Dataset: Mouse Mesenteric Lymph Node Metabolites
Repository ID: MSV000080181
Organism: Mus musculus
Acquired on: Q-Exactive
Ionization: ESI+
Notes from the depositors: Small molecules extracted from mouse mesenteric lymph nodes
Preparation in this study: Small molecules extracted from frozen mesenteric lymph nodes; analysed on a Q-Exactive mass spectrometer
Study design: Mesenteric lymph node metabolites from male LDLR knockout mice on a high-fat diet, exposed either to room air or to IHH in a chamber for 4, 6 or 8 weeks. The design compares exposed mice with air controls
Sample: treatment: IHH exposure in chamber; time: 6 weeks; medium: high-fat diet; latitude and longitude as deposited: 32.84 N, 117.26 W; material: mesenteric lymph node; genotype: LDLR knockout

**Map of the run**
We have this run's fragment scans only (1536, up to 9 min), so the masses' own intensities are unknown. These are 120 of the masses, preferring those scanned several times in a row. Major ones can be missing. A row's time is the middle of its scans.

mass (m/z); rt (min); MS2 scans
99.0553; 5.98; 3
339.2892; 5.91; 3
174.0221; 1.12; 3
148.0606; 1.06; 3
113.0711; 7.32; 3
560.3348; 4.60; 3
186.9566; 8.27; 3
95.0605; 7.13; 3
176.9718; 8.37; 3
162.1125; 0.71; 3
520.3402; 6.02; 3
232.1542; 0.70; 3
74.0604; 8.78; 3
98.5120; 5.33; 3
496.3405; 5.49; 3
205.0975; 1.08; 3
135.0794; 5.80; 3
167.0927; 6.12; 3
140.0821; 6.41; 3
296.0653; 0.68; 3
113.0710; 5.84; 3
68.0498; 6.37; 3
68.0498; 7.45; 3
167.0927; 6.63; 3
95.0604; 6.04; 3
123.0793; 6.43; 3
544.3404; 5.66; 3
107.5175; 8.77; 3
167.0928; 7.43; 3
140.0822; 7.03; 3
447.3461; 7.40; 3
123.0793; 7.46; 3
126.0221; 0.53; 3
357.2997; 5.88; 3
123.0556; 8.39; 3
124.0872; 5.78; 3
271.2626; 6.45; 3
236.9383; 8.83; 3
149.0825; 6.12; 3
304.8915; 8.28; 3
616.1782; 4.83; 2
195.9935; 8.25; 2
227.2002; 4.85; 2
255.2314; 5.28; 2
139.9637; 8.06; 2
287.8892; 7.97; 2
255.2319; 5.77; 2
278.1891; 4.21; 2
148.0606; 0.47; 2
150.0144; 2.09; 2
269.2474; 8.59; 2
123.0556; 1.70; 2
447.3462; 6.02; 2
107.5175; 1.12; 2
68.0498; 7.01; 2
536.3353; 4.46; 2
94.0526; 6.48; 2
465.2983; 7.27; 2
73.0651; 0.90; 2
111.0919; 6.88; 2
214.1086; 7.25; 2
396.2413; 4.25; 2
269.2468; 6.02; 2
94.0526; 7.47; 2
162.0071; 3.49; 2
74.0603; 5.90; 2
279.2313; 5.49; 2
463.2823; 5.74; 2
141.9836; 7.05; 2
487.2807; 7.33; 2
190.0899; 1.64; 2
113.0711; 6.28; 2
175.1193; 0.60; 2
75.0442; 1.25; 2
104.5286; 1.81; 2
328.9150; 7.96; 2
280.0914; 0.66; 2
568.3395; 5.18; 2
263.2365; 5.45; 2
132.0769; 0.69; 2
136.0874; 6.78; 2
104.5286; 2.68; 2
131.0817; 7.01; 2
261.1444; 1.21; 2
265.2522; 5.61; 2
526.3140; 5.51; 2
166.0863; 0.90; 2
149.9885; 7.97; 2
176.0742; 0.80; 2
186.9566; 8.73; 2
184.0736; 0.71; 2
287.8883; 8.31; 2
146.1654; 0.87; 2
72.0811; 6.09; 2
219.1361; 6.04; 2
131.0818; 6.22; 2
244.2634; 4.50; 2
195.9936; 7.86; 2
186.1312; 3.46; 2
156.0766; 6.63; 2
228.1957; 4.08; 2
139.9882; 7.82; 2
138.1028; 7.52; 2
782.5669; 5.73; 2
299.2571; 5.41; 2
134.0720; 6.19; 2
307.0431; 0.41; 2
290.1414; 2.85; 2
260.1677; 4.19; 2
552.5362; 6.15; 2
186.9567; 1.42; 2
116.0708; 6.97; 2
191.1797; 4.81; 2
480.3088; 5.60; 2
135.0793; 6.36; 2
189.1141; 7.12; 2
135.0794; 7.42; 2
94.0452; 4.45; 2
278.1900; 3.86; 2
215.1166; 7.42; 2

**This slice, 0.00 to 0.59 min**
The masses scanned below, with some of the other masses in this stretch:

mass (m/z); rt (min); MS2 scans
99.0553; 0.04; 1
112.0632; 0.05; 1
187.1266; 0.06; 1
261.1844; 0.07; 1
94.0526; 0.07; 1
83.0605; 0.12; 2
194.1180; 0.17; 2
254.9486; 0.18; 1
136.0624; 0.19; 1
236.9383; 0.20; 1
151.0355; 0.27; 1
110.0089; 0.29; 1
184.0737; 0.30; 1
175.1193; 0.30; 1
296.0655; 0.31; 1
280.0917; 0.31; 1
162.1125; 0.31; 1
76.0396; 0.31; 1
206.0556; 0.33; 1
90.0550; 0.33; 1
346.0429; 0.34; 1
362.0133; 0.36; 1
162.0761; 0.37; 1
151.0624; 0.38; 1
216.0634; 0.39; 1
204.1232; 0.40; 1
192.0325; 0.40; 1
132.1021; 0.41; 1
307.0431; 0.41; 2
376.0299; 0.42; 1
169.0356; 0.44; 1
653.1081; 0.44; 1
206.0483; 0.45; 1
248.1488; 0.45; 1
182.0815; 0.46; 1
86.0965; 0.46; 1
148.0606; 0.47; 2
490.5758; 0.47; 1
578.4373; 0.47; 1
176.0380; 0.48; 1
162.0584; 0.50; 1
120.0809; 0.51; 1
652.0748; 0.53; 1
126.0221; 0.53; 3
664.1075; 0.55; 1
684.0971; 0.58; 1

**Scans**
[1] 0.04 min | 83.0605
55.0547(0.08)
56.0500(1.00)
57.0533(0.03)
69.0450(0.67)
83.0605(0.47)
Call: Peaks explained: 69.0450 C3H5N2+, 56.0500 C3H6N+. C4H7N2+; most likely C4H6N2 as [M+H]+. No structure assigned. (p = 0.92)

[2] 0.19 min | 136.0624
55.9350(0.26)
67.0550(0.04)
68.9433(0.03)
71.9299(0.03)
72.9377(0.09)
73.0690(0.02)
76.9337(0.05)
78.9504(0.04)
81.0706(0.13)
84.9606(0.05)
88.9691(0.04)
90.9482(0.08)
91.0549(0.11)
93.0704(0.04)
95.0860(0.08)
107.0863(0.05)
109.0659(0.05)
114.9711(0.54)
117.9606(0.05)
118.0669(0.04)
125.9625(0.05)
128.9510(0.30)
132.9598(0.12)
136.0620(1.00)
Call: Best ion formula, uncertain: C5H6N5+. This spectrum alone may not be enough to confirm it. Much of the strong signal is not assigned to this ion.

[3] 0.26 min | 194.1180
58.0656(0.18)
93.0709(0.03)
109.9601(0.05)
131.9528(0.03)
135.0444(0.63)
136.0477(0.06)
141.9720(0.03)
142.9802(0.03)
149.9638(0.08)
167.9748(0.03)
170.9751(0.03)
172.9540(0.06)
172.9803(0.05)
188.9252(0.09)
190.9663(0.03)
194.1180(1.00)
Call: Peaks explained: 135.0444 C8H7O2+, 93.0709 C7H9+, 58.0656 C3H8N+. C11H16NO2+; most likely C11H15NO2 as [M+H]+. No structure assigned. (p = 0.93).
Possible structures for C11H15NO2 [M+H]+ (probability):
Butyl 4-aminobenzoate, CCCCOC(=O)c1ccc(N)cc1, p=10%
CNC(C)Cc1cccc(C(=O)O)c1 (in silico), p=3%
none of these, p=87%

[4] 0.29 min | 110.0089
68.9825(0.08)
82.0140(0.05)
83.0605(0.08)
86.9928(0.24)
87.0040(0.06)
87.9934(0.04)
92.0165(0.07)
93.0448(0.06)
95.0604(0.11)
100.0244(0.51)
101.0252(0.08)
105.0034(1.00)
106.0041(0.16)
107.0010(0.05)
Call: Reads as magnesium adduct ion (MgC3H4NO2+). (p = 0.96)

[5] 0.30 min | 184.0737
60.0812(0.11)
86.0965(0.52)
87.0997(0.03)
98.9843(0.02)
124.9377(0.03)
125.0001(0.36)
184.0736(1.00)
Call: Assigned ions: 125.0001 C2H6O4P+, 98.9843 H4O4P+, 86.0965 C5H12N+, 60.0812 C3H10N+. Level 2: Phosphocholine | C5H15NO4P | [M]+ | C[N+](C)(C)CCOP(=O)(O)O Stereochemistry is not determined. (Organic nitrogen compounds > Organonitrogen compounds)

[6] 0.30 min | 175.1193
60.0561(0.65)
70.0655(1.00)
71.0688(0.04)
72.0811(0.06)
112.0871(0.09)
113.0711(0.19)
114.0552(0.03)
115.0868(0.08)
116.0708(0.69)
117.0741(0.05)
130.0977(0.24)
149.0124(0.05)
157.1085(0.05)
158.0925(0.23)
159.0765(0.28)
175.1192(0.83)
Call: Assigned product ions: 130.0977 C5H12N3O+, 116.0708 C5H10NO2+, 70.0655 C4H8N+. Putatively Arginine (C6H14N4O2, [M+H]+): N=C(N)NCCCC(N)C(=O)O A positional isomer or stereoisomer could give the same spectrum. Class: Organic acids and derivatives > Carboxylic acids and derivatives.

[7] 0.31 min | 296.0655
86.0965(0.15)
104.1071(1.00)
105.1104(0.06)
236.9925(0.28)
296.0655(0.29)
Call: Assigned ions: 236.9925 C5H11KO6P+, 104.1071 C5H14NO+, 86.0965 C5H12N+. Glycero-3-phosphocholine, C[N+](C)(C)CCOP(=O)([O-])OCC(O)CO; C8H20NO6P, [M+K]+. No standard was run. (p = 0.95). Class: Glycerophospholipids.
Possible structures for C8H20NO6P [M+K]+ (probability):
Glycero-3-phosphocholine, C[N+](C)(C)CCOP(=O)([O-])OCC(O)CO, p=95%
none of these, p=5%

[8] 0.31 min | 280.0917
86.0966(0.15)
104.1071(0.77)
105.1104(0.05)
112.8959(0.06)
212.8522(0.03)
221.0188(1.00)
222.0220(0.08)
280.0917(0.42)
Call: Appears at about the same time as scan 7, and together they fit one molecule, C8H20NO6P, as [M+K]+ there and [M+Na]+ here. Assigned ions: 221.0188 C5H11NaO6P+, 104.1071 C5H14NO+, 86.0966 C5H12N+. Glycero-3-phosphocholine, C[N+](C)(C)CCOP(=O)([O-])OCC(O)CO; C8H20NO6P, [M+Na]+. No standard was run. (p = 0.98). Class: Glycerophospholipids.
Possible structures for C8H20NO6P [M+Na]+ (probability):
Glycero-3-phosphocholine, C[N+](C)(C)CCOP(=O)([O-])OCC(O)CO, p=98%
none of these, p=2%

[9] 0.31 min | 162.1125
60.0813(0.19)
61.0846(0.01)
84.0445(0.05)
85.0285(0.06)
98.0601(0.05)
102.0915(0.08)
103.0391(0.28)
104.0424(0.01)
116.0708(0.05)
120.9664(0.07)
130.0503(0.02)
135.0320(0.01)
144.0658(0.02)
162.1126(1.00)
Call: Fragments: 103.0391 C4H7O3+, 102.0915 C5H12NO+, 60.0813 C3H10N+. Composition C7H16NO3+; not identified further. (p = 1.00)

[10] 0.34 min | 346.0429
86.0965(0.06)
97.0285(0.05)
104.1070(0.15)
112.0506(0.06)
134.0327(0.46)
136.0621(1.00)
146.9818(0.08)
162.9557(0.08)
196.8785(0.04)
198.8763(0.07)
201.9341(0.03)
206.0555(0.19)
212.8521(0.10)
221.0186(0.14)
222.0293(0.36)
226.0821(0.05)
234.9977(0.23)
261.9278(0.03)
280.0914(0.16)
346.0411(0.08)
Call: By mass alone: 104.1070 C5H14NO+, 86.0965 C5H12N+. No confident formula. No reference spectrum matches.

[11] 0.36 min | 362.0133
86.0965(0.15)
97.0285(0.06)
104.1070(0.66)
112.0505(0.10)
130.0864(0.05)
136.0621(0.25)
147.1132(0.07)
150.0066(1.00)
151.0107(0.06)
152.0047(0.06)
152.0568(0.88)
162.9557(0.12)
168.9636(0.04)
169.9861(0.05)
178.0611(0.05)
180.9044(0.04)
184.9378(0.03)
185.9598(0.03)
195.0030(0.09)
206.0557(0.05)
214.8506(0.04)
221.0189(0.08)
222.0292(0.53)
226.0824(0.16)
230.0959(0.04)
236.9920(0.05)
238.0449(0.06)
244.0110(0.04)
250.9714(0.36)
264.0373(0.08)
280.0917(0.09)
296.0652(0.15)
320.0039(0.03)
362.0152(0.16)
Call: By mass alone: 104.1070 C5H14NO+, 86.0965 C5H12N+. Commonly read as 104.1070 (choline), though other structures fit. No confident formula. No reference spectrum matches.

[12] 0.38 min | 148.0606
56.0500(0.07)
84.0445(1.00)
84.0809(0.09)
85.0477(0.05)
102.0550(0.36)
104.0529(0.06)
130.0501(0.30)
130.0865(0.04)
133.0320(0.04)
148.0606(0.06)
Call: Assigned product ions: 130.0501 C5H8NO3+, 102.0550 C4H8NO2+, 84.0445 C4H6NO+, 56.0500 C3H6N+. [M+H]+, C5H9NO4, NC(CCC(=O)O)C(=O)O, glutamic acid [level 2]. Compound class: Carboxylic acids and derivatives.

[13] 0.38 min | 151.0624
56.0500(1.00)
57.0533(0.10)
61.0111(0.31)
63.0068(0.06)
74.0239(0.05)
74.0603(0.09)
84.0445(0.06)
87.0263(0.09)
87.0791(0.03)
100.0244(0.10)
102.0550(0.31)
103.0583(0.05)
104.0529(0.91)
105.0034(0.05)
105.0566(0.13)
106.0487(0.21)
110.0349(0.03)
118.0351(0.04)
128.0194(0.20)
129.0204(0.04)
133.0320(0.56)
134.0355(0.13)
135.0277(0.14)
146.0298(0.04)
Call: Fragment formulas: 84.0445 C4H6NO+, 56.0500 C3H6N+. Best ion formula, uncertain: C6H7N4O+. Much of the strong signal is not assigned to this ion.

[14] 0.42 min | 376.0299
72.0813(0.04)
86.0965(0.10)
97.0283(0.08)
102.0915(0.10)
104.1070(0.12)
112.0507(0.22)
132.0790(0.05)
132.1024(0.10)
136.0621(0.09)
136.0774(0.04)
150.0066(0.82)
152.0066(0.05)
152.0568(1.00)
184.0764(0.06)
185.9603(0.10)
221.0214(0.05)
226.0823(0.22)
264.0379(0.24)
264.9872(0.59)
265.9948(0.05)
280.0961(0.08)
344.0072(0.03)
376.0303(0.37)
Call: By mass alone: 104.1070 C5H14NO+, 86.0965 C5H12N+. No confident formula. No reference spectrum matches.

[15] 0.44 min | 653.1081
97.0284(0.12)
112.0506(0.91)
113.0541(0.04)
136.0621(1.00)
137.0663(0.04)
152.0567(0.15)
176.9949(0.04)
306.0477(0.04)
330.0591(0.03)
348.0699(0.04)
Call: Fragments: 152.0567 C5H6N5O+, 136.0621 C5H6N5+, 112.0506 C4H6N3O+. C19H27N8O14P2+; most likely C19H26N8O14P2 as [M+H]+. No structure assigned. (p = 0.98). Class: Pyrimidine nucleotides.
Possible structures for C19H26N8O14P2 [M+H]+ (probability):
Nc1ccn(C2OC(COP(=O)(O)OC3C(CO)OC(n4cnc5c(N)ncnc54)C3OP(=O)(O)O)C(O)C2O)c(=O)n1, p=11%
Nc1ccn(C2OC(COP(=O)(O)OC3C(COP(=O)(O)O)OC(n4cnc5c(N)ncnc54)C3O)C(O)C2O)c(=O)n1, p=10%
Nc1ccn(C2OC(COP(=O)(O)OC3C(CO)OC(n4cnc5c(N)ncnc54)C3O)C(OP(=O)(O)O)C2O)c(=O)n1, p=7%
Nc1ccn(C2OC(COP(=O)(O)OC3C(O)C(COP(=O)(O)O)OC3n3cnc4c(N)ncnc43)C(O)C2O)c(=O)n1, p=3%
none of these, p=69%

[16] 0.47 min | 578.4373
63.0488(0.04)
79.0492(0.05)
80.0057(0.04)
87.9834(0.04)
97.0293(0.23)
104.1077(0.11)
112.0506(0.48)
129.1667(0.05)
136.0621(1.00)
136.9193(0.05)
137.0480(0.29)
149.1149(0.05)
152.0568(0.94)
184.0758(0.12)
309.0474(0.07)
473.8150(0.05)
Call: By mass alone: 104.1077 C5H14NO+, 97.0293 C5H5O2+. No confident formula. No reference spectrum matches.

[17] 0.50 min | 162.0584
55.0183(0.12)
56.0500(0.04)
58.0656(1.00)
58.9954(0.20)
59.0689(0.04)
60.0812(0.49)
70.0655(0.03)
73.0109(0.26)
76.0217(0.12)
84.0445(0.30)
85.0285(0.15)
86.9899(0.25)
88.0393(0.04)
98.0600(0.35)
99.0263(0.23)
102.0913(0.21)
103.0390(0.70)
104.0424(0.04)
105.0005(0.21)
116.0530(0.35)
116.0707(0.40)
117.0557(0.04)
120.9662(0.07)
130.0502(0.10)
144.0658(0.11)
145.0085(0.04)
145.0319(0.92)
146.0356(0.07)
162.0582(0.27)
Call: Precursor loses NH3 to 145.0319, CH2O2 to 116.0530. Assigned ions: 145.0319 C6H9O2S+, 60.0812 C3H10N+, 58.0656 C3H8N+. C6H12NO2S+; most likely C6H11NO2S as [M+H]+. No structure assigned. (p = 0.86). Class: Carboxylic acids and derivatives.
Possible structures for C6H11NO2S [M+H]+ (probability):
CC1(C)NC(C(=O)O)CS1, p=13%
2-ethyl-1,3-thiazolidine-4-carboxylic acid, CCC1NC(C(=O)O)CS1, p=12%
none of these, p=75%

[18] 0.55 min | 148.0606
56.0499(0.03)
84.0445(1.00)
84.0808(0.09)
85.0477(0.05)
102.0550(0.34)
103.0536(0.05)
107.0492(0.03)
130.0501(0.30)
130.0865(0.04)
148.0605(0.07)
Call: Fragment formulas: 130.0501 C5H8NO3+, 102.0550 C4H8NO2+, 84.0445 C4H6NO+, 56.0499 C3H6N+. Putatively glutamic acid (C5H9NO4, [M+H]+): OC(=O)C(N)CCC(=O)O Stereochemistry is not determined. Belongs to Organic acids and derivatives / Carboxylic acids and derivatives.

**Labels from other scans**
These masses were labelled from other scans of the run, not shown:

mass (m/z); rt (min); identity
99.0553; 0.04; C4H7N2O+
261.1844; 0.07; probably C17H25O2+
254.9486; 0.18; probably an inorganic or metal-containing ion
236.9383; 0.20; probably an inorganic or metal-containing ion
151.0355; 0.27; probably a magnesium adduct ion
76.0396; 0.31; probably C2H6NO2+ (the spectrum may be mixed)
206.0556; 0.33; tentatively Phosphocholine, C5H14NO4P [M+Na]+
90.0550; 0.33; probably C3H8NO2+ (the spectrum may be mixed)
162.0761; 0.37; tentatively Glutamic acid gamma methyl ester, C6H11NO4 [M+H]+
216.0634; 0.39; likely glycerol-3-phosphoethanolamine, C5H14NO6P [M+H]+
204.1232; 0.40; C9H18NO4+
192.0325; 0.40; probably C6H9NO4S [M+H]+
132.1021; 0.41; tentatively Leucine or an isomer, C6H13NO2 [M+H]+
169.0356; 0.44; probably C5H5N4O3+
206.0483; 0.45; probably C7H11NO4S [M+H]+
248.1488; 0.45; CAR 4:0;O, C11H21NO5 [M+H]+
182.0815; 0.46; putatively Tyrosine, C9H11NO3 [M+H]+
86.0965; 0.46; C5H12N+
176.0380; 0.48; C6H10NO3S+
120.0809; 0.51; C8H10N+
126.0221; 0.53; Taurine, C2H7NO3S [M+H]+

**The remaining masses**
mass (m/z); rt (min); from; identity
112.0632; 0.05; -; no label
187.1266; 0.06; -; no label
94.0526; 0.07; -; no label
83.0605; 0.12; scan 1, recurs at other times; probably C4H6N2 [M+H]+ (perhaps background, or a peak's tail)
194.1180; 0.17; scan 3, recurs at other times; probably C11H15NO2 [M+H]+ (perhaps background, or a peak's tail)
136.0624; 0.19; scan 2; tentatively C5H6N5+ (the spectrum may be mixed)
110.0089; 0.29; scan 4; probably a magnesium adduct ion
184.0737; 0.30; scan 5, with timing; putatively Phosphocholine, C5H15NO4P [M]+, though it may just be [M+H]+ of the molecule that gives 206.0556 (tentatively Phosphocholine)
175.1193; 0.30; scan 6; putatively Arginine, C6H14N4O2 [M+H]+
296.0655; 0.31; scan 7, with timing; probably [M+K]+ of the molecule that gives 280.0917 (Glycero-3-phosphocholine)
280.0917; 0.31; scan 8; Glycero-3-phosphocholine, C8H20NO6P [M+Na]+
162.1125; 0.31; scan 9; C7H16NO3+
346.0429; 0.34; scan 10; no label
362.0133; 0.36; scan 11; no label
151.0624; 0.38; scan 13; tentatively C6H7N4O+ (the spectrum may be mixed)
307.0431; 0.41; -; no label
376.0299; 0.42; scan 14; no label
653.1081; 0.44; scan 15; probably C19H26N8O14P2 [M+H]+
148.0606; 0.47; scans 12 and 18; putatively glutamic acid, C5H9NO4 [M+H]+
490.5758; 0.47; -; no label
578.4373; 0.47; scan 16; no label
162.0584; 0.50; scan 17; probably C6H11NO2S [M+H]+
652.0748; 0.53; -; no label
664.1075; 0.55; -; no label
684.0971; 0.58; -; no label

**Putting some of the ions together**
- At 0.31 min, 2 masses probably come from one molecule, Glycero-3-phosphocholine (C8H20NO6P): 280.0917 [M+Na]+ and 296.0655 [M+K]+.